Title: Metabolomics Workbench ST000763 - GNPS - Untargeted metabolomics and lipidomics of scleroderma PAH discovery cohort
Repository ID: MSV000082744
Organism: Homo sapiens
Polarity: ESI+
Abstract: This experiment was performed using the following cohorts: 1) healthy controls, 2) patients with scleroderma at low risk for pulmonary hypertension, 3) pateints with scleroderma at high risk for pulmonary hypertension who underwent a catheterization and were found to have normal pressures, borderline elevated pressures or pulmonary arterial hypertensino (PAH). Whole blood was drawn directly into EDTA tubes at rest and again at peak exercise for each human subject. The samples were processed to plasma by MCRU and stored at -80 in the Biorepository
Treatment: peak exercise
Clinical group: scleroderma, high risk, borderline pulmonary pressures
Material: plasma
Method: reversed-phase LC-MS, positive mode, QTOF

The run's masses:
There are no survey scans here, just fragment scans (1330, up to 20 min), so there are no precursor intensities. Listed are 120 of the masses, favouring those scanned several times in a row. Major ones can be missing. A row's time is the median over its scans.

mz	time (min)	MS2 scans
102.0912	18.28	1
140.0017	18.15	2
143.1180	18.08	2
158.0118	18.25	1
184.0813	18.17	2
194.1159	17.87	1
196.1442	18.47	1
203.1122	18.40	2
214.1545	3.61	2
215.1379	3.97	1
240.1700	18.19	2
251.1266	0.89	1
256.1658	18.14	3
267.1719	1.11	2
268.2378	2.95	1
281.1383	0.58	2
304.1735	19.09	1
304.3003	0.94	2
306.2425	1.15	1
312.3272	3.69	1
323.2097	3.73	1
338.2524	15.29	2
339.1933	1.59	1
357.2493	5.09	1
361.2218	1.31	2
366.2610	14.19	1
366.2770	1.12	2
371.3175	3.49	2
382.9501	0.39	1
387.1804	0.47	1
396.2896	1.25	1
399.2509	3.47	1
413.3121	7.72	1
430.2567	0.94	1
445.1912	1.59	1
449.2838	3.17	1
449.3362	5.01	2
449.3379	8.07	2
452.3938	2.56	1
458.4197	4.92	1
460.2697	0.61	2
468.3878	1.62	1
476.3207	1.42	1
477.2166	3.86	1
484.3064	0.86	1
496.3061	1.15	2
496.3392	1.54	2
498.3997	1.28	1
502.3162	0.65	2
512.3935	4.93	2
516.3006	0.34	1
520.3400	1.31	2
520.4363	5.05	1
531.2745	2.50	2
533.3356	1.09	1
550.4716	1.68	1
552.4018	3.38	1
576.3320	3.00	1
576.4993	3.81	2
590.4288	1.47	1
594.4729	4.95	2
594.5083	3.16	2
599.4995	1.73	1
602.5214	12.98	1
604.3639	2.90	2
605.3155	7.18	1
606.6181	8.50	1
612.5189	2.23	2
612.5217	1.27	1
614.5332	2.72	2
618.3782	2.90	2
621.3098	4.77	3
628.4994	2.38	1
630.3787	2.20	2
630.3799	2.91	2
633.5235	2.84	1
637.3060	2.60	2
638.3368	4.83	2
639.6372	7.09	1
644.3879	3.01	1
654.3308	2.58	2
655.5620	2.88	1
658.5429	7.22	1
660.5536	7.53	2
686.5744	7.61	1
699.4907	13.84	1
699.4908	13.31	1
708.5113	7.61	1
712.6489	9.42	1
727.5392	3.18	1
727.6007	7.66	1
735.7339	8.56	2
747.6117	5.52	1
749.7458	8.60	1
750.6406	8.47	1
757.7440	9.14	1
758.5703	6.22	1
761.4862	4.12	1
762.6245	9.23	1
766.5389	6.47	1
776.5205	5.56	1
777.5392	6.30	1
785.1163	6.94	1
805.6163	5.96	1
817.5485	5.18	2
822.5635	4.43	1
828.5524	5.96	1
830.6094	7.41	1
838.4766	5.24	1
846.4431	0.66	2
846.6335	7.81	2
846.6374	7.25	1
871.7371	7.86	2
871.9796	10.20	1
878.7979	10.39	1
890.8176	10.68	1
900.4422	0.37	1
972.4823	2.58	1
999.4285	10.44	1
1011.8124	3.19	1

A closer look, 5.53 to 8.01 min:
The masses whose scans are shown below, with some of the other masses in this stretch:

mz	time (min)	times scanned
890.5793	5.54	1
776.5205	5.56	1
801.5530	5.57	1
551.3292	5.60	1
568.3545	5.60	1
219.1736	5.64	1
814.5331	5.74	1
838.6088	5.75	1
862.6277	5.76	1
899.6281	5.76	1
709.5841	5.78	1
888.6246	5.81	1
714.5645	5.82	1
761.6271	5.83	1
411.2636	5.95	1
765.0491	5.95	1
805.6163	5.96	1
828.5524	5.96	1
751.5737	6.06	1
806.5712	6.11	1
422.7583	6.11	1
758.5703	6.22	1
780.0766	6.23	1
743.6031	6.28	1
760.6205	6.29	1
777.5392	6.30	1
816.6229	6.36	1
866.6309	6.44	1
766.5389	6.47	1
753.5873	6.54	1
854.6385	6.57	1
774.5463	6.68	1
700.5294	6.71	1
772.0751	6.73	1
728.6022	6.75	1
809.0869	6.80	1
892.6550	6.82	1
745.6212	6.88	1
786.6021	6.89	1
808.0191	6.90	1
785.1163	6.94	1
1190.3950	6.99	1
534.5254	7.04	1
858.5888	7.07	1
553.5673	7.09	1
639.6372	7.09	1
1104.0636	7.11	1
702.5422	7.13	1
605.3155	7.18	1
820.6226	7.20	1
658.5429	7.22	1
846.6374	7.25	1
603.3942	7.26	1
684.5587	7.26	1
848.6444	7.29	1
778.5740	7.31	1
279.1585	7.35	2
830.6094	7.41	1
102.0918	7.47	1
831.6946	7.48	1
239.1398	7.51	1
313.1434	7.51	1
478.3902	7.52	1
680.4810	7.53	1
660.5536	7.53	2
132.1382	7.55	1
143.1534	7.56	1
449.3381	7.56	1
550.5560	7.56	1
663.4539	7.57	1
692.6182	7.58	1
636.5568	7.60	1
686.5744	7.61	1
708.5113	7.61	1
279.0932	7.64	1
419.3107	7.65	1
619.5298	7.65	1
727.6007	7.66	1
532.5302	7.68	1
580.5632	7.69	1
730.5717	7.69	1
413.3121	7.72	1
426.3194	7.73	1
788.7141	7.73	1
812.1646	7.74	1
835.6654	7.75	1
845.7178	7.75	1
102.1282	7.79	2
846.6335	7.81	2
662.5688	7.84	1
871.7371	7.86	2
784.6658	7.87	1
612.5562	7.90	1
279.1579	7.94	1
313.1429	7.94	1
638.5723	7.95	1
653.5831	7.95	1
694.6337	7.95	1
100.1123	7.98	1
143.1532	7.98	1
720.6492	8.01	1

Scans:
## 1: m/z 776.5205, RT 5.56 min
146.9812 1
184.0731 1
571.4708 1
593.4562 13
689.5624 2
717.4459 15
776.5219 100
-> Best ion formula, uncertain: C44H75NO8P+.

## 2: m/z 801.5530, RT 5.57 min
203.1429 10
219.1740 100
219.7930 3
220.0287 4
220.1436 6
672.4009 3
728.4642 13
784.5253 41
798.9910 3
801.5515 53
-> [M+NH4]+ of C48H69N3O6; best candidate, uncertain: Irganox 3114, CC(C)(C)c1cc(Cn2c(=O)n(Cc3cc(C(C)(C)C)c(O)c(C(C)(C)C)c3)c(=O)n(Cc3cc(C(C)(C)C)c(O)c(C(C)(C)C)c3)c2=O)cc(C(C)(C)C)c1O. Class: Benzene and substituted derivatives.
Peaks: 203.1429 C14H19O+ | 219.1740 C15H23O+ | 728.4642 C44H62N3O6+ | 784.5253 C48H70N3O6+ | 801.5515 precursor
Candidates for C48H69N3O6 [M+NH4]+, with the chance of each: Irganox 3114, CC(C)(C)c1cc(Cn2c(=O)n(Cc3cc(C(C)(C)C)c(O)c(C(C)(C)C)c3)c(=O)n(Cc3cc(C(C)(C)C)c(O)c(C(C)(C)C)c3)c2=O)cc(C(C)(C)C)c1O (66%) | something else (34%)

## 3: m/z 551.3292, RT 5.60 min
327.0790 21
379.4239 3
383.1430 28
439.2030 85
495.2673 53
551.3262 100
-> [M+H]+ of C34H47O4P; best candidate, uncertain: bis(2,4-ditert-butylphenyl) phenyl phosphate, CC(C)(C)c1ccc(OP(=O)(Oc2ccccc2)Oc2ccc(C(C)(C)C)cc2C(C)(C)C)c(C(C)(C)C)c1. Class: Organic phosphoric acids and derivatives.
Peaks: 327.0790 C18H16O4P+ | 383.1430 C22H24O4P+ | 439.2030 C26H32O4P+ | 495.2673 C30H40O4P+ | 551.3262 precursor
Candidates for C34H47O4P [M+H]+, with the chance of each: bis(2,4-ditert-butylphenyl) phenyl phosphate, CC(C)(C)c1ccc(OP(=O)(Oc2ccccc2)Oc2ccc(C(C)(C)C)cc2C(C)(C)C)c(C(C)(C)C)c1 (55%) | something else (45%)

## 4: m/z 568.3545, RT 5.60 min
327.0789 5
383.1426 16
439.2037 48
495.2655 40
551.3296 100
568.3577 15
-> Comes out with scan 3, and together they fit one molecule, C34H47O4P, as [M+H]+ there and [M+NH4]+ here. So this ion is probably C34H51NO4P+.
Peaks: 327.0789 C18H16O4P+ | 383.1426 C22H24O4P+ | 439.2037 C26H32O4P+ | 495.2655 C30H40O4P+ | 551.3296 C34H48O4P+ | 568.3577 precursor
Candidates for C34H47O4P [M+NH4]+, with the chance of each: bis(2,4-ditert-butylphenyl) phenyl phosphate, CC(C)(C)c1ccc(OP(=O)(Oc2ccccc2)Oc2ccc(C(C)(C)C)cc2C(C)(C)C)c(C(C)(C)C)c1 (22%) | CC(C)(C)c1ccc(OP(=O)(Oc2ccc(C(C)(C)C)cc2)Oc2ccc(C(C)(C)C)cc2C(C)(C)C)cc1 (in silico) (12%) | something else (66%)

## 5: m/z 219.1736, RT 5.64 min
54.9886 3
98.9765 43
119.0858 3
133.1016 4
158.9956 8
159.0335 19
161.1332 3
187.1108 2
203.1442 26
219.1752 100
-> Small ions: 161.1332 C12H17+, 133.1016 C10H13+, 119.0858 C9H11+. No formula scored well. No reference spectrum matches.

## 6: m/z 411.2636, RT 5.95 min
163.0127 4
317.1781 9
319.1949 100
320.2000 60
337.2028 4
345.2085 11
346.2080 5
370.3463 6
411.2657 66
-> Losses from the precursor: C3H9NO2 to 320.2000. Candidate ion formulas, none certain: C25H35N2O3+, score 0.33. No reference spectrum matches.

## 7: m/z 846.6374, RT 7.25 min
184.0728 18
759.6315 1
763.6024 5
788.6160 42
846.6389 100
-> Best ion formula, uncertain: C50H89NO7P+.

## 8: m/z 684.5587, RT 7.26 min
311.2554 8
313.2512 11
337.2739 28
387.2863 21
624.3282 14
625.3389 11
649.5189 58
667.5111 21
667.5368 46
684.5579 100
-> Composition C43H74NO5+; not identified further. A better scan would help confirm this.

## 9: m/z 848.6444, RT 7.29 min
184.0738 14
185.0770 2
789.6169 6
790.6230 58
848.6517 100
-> Probably PC O-42:7, C50H88NO7P, as [M+H]+. What was isolated is the M+2 isotope of that ion.

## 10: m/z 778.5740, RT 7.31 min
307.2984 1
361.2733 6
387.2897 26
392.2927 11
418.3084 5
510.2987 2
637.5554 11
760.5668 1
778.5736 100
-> A weak lead: PE O-40:6, C45H80NO7P, [M+H]+.
Peaks: 361.2733 C23H37O3+ | 387.2897 C25H39O3+ | 392.2927 C20H43NO4P+ | 418.3084 C22H45NO4P+ | 510.2987 C27H45NO6P+ | 760.5668 C45H79NO6P+ | 778.5736 precursor

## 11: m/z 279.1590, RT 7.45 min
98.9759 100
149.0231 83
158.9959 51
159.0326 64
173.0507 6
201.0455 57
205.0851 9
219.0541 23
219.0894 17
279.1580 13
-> Likely calcium adduct ion: CaC10H27N2O4+.

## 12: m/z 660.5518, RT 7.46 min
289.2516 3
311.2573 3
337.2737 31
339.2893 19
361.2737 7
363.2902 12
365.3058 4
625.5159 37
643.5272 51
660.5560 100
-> Best ion formula, uncertain: C39H75NNaO5+. This ion alone may not settle the call.
Peaks: 363.2902 C23H39O3+ | 365.3058 C23H41O3+ | 643.5272 C39H72NaO5+ | 660.5560 precursor

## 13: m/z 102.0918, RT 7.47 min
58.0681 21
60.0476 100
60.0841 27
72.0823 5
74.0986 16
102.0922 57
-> Best ion formula, uncertain: C5H12NO+.

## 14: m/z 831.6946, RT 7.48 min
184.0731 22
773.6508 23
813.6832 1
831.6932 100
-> Probably SM 42:1;O3, C47H95N2O7P, as [M+H]+. A better scan would help confirm this.
Peaks: 184.0731 C5H15NO4P+ | 773.6508 C44H90N2O6P+ | 831.6932 precursor

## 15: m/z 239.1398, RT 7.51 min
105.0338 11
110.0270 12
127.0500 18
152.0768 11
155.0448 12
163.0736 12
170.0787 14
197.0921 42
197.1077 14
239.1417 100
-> Losses from the precursor: C3H6 to 197.0921. Small ions: 155.0448 C6H7N2O3+, 127.0500 C5H7N2O2+. No formula scored well. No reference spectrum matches.

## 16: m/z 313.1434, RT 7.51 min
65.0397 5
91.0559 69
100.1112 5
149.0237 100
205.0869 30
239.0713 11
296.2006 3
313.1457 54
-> [M+H]+ of C19H20O4; probably Benzyl butyl phthalate, CCCCOC(=O)c1ccccc1C(=O)OCc1ccccc1 or a near isomer. Class: Benzene and substituted derivatives. A better scan would help confirm this.
Peaks: 65.0397 C5H5+ | 149.0237 C8H5O3+ | 205.0869 C12H13O3+ | 239.0713 C15H11O3+ | 313.1457 precursor

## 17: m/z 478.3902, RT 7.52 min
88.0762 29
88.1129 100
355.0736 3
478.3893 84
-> Best ion formula, uncertain: C29H52NO4+.
Peaks: 88.0762 C4H10NO+ | 88.1129 C5H14N+ | 478.3893 precursor

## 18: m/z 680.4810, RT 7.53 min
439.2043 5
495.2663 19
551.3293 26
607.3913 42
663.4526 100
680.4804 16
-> Likely Tris(2,4-di-tert-butylphenyl)phosphate, CC(C)(C)c1ccc(OP(=O)(Oc2ccc(C(C)(C)C)cc2C(C)(C)C)Oc2ccc(C(C)(C)C)cc2C(C)(C)C)c(C(C)(C)C)c1 (C42H63O4P, [M+NH4]+). Class: Organic phosphoric acids and derivatives.
Peaks: 439.2043 C26H32O4P+ | 495.2663 C30H40O4P+ | 551.3293 C34H48O4P+ | 607.3913 C38H56O4P+ | 663.4526 C42H64O4P+ | 680.4804 precursor
Candidates for C42H63O4P [M+NH4]+, with the chance of each: Tris(2,4-di-tert-butylphenyl)phosphate, CC(C)(C)c1ccc(OP(=O)(Oc2ccc(C(C)(C)C)cc2C(C)(C)C)Oc2ccc(C(C)(C)C)cc2C(C)(C)C)c(C(C)(C)C)c1 (73%) | tris(3,5-ditert-butylphenyl) phosphate, CC(C)(C)c1cc(OP(=O)(Oc2cc(C(C)(C)C)cc(C(C)(C)C)c2)Oc2cc(C(C)(C)C)cc(C(C)(C)C)c2)cc(C(C)(C)C)c1 (4%) | something else (23%)

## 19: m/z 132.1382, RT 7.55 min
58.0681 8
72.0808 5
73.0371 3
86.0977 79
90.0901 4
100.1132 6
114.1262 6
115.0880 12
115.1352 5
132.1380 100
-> Best ion formula, uncertain: C7H18NO+. This spectrum alone may not be enough to confirm it.

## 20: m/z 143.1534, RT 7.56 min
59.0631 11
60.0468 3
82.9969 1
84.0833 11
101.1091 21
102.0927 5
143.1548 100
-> Best ion formula, uncertain: C8H19N2+. This spectrum alone may not be enough to confirm it.

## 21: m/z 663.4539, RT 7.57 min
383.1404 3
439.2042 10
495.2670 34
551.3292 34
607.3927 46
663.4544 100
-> Appears at about the same time as scan 18, and the two masses fit one molecule, C42H63O4P, as [M+NH4]+ there and [M+H]+ here. Level 2: Tris(2,4-di-tert-butylphenyl)phosphate | C42H63O4P | [M+H]+ | CC(C)(C)c1ccc(OP(=O)(Oc2ccc(C(C)(C)C)cc2C(C)(C)C)Oc2ccc(C(C)(C)C)cc2C(C)(C)C)c(C(C)(C)C)c1. Compound class: Organic acids and derivatives / Organic phosphoric acids and derivatives.
Peaks: 383.1404 C22H24O4P+ | 439.2042 C26H32O4P+ | 495.2670 C30H40O4P+ | 551.3292 C34H48O4P+ | 607.3927 C38H56O4P+ | 663.4544 precursor

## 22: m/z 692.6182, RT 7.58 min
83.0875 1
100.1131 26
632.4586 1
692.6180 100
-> Likely formula C43H81NO5 ([M+H]+, ion C43H82NO5+). Class: Glycerolipids.
Peaks: 100.1131 C6H14N+ | 692.6180 precursor

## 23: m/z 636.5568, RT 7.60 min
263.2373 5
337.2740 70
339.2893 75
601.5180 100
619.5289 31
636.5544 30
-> Lipid: DG 18:1_18:2 (C39H70O5, [M+NH4]+).
Peaks: 263.2373 C18H31O+ | 337.2740 C21H37O3+ | 339.2893 C21H39O3+ | 601.5180 C39H69O4+ | 619.5289 C39H71O5+ | 636.5544 precursor

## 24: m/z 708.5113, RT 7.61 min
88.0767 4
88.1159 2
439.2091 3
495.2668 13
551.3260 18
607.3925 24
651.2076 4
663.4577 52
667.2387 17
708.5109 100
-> Losses from the precursor: C2H7N to 663.4577. Small ions: 88.0767 C4H10NO+. No formula scored well. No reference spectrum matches.

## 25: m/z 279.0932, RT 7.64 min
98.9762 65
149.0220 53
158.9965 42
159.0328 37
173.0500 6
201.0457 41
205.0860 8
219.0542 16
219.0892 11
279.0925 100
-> Composition C18H16OP+; not identified further. Much of the strong signal is not assigned to this ion.

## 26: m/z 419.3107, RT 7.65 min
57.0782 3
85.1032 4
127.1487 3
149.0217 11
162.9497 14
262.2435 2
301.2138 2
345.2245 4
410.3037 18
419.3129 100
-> Best ion formula, uncertain: C24H44NaO4+. A better scan would help confirm this.

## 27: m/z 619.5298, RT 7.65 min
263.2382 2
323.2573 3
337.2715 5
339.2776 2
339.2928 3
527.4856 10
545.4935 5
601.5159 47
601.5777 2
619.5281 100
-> Elutes with scan 23, and together they fit one molecule, C39H70O5, as [M+NH4]+ there and [M+H]+ here. So this ion is probably C39H71O5+.

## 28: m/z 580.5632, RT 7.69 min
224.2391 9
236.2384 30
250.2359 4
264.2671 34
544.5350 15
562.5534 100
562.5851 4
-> Best ion formula, uncertain: C37H74NO3+. A better scan would help confirm this.

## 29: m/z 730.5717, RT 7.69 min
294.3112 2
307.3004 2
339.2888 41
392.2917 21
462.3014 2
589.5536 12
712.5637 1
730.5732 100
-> A weak lead: PE O-36:2, C41H80NO7P, [M+H]+.
Peaks: 307.3004 C21H39O+ | 339.2888 C21H39O3+ | 392.2917 C20H43NO4P+ | 462.3014 C23H45NO6P+ | 589.5536 C39H73O3+ | 730.5732 precursor

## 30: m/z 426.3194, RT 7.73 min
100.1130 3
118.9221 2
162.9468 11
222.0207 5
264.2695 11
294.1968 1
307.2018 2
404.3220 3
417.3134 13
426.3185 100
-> Small ions: 100.1130 C6H14N+. No formula scored well. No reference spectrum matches.

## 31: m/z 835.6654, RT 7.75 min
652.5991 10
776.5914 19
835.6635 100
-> [M+Na]+ of SM 42:2;O2, C47H93N2O6P.
Peaks: 776.5914 C44H84NNaO6P+ | 835.6635 precursor

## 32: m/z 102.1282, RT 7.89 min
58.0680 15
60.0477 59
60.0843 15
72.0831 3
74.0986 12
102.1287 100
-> Best ion formula, uncertain: C6H16N+. Much of the strong signal is not assigned to this ion.

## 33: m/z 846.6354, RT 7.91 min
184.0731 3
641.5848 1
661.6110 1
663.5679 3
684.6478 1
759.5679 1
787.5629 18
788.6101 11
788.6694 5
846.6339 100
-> Likely formula C48H90NO7P ([M+Na]+, ion C48H90NNaO7P+). Class: Glycerophospholipids.
Peaks: 787.5629 C45H81NaO7P+ | 846.6339 precursor

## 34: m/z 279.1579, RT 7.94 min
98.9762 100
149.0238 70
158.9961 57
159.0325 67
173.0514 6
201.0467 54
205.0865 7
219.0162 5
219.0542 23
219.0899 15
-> Likely calcium adduct ion: CaC10H27N2O4+.

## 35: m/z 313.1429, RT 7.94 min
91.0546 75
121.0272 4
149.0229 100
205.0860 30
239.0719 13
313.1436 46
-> [M+H]+ of C19H20O4; probably Benzyl butyl phthalate, CCCCOC(=O)c1ccccc1C(=O)OCc1ccccc1 or a near isomer. Class: Benzene and substituted derivatives.
Peaks: 91.0546 C7H7+ | 149.0229 C8H5O3+ | 205.0860 C12H13O3+ | 239.0719 C15H11O3+ | 313.1436 precursor
Candidates for C19H20O4 [M+H]+, with the chance of each: Benzyl butyl phthalate, CCCCOC(=O)c1ccccc1C(=O)OCc1ccccc1 (45%) | something else (55%)

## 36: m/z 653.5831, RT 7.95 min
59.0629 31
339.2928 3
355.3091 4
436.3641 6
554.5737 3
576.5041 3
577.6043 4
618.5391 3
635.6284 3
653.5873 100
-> Best ion formula, uncertain: C39H77N2O5+. A better scan would help confirm this.

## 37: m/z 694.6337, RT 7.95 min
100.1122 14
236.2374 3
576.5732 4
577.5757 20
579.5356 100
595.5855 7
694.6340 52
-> Best ion formula, uncertain: C43H84NO5+.
Peaks: 100.1122 C6H14N+ | 576.5732 C38H74NO2+ | 579.5356 C37H71O4+ | 595.5855 C42H75O+ | 694.6340 precursor

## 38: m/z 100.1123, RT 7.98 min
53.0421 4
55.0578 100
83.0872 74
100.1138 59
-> Composition C6H14N+; not identified further.

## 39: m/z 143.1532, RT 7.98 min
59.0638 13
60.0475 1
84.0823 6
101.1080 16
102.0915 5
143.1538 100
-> Likely formula C8H18N2 ([M+H]+, ion C8H19N2+).

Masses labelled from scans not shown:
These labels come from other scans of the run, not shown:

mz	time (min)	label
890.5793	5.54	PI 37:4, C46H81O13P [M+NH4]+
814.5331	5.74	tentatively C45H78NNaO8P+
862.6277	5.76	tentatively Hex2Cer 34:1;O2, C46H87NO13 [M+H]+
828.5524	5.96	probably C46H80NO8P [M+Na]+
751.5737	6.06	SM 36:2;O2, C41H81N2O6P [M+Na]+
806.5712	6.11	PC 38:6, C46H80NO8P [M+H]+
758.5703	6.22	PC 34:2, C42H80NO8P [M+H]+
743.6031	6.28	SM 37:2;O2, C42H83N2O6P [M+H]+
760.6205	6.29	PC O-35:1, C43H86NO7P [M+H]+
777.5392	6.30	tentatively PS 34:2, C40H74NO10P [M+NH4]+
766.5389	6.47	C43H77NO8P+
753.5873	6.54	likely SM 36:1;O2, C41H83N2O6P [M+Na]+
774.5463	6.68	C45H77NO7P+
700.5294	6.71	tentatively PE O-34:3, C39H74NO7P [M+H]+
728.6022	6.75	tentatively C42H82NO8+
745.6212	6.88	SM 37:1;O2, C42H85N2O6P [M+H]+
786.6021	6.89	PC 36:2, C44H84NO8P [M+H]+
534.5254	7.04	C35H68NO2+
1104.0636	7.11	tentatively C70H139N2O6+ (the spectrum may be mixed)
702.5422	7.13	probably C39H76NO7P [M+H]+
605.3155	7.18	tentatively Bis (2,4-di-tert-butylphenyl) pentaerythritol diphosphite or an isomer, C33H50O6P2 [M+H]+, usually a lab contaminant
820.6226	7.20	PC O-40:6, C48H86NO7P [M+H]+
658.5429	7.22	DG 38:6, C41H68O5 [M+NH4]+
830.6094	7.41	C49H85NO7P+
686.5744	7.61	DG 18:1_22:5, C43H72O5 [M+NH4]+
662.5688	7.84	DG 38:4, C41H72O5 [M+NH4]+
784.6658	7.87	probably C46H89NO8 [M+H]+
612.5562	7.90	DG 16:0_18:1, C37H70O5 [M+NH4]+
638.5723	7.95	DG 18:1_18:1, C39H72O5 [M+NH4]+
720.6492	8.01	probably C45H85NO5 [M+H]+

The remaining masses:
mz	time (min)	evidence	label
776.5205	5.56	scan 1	tentatively C44H75NO8P+
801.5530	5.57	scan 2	tentatively Irganox 3114, C48H69N3O6 [M+NH4]+, usually a lab contaminant
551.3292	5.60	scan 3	tentatively bis(2,4-ditert-butylphenyl) phenyl phosphate, C34H47O4P [M+H]+, usually a lab contaminant
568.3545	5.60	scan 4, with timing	probably [M+NH4]+ of the molecule that gives 551.3292 (tentatively bis(2,4-ditert-butylphenyl) phenyl phosphate), usually a lab contaminant
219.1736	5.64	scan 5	unknown
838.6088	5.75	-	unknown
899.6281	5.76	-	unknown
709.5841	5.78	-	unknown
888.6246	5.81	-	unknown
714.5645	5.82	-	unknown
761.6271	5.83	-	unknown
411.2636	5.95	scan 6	unknown
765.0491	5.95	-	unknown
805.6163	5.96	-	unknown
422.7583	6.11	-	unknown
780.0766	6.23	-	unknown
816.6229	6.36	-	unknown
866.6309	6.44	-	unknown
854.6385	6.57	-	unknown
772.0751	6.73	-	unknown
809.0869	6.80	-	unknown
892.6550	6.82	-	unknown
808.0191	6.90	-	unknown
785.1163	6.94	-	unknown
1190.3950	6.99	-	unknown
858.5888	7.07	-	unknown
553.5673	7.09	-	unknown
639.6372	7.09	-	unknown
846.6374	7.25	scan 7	tentatively C50H89NO7P+
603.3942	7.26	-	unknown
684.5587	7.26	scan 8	probably C43H74NO5+
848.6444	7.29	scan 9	perhaps an isotope peak of C50H89NO7P+
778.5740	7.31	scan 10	tentatively PE O-40:6, C45H80NO7P [M+H]+
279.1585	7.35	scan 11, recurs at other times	probably a calcium adduct ion (perhaps background, or a peak's tail)
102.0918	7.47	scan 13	tentatively C5H12NO+
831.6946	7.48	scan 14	likely SM 42:1;O3, C47H95N2O7P [M+H]+
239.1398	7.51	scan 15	unknown
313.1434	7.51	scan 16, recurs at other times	likely Benzyl butyl phthalate or an isomer, C19H20O4 [M+H]+, usually a lab contaminant (perhaps background, or a peak's tail)
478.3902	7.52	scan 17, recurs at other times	tentatively C29H52NO4+ (perhaps background, or a peak's tail)
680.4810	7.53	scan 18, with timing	probably [M+NH4]+ of the molecule that gives 663.4539 (putatively Tris(2,4-di-tert-butylphenyl)phosphate), usually a lab contaminant
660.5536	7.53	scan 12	tentatively C39H75NNaO5+
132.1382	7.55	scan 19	tentatively C7H18NO+
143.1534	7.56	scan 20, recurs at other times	tentatively C8H19N2+ (perhaps background, or a peak's tail)
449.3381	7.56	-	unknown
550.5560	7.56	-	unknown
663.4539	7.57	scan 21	putatively Tris(2,4-di-tert-butylphenyl)phosphate, C42H63O4P [M+H]+, usually a lab contaminant
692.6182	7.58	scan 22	probably C43H81NO5 [M+H]+
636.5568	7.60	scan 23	DG 18:1_18:2, C39H70O5 [M+NH4]+
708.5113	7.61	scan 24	unknown
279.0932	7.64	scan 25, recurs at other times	probably C18H16OP+ (the spectrum may be mixed) (perhaps background, or a peak's tail)
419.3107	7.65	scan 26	tentatively C24H44NaO4+
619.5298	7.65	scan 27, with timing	probably [M+H]+ of the molecule that gives 636.5568 (DG 18:1_18:2)
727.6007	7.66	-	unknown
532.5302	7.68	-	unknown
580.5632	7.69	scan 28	tentatively C37H74NO3+
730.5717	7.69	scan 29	tentatively PE O-36:2, C41H80NO7P [M+H]+
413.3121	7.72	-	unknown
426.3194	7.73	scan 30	unknown
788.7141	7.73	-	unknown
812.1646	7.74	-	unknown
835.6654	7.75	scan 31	SM 42:2;O2, C47H93N2O6P [M+Na]+
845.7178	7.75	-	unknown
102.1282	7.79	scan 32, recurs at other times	tentatively C6H16N+ (the spectrum may be mixed) (perhaps background, or a peak's tail)
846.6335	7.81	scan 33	probably C48H90NO7P [M+Na]+
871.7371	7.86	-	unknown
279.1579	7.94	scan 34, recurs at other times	probably a calcium adduct ion (perhaps background, or a peak's tail)
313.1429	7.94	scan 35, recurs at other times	likely Benzyl butyl phthalate or an isomer, C19H20O4 [M+H]+, usually a lab contaminant (perhaps background, or a peak's tail)
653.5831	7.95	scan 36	tentatively C39H77N2O5+
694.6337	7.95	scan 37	tentatively C43H84NO5+
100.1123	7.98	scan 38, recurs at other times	probably C6H14N+ (perhaps background, or a peak's tail)
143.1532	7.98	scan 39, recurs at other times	probably C8H18N2 [M+H]+ (perhaps background, or a peak's tail)

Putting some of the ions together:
- At 5.60 min, 2 masses probably come from one molecule, tentatively bis(2,4-ditert-butylphenyl) phenyl phosphate (C34H47O4P), usually a lab contaminant: 551.3292 [M+H]+ and 568.3545 [M+NH4]+.
- At 7.57 min, 2 masses probably come from one molecule, putatively Tris(2,4-di-tert-butylphenyl)phosphate (C42H63O4P), usually a lab contaminant: 663.4539 [M+H]+ and 680.4810 [M+NH4]+.
- At 7.60 min, 2 masses probably come from one molecule, DG 18:1_18:2 (C39H70O5): 636.5568 [M+NH4]+ and 619.5298 [M+H]+.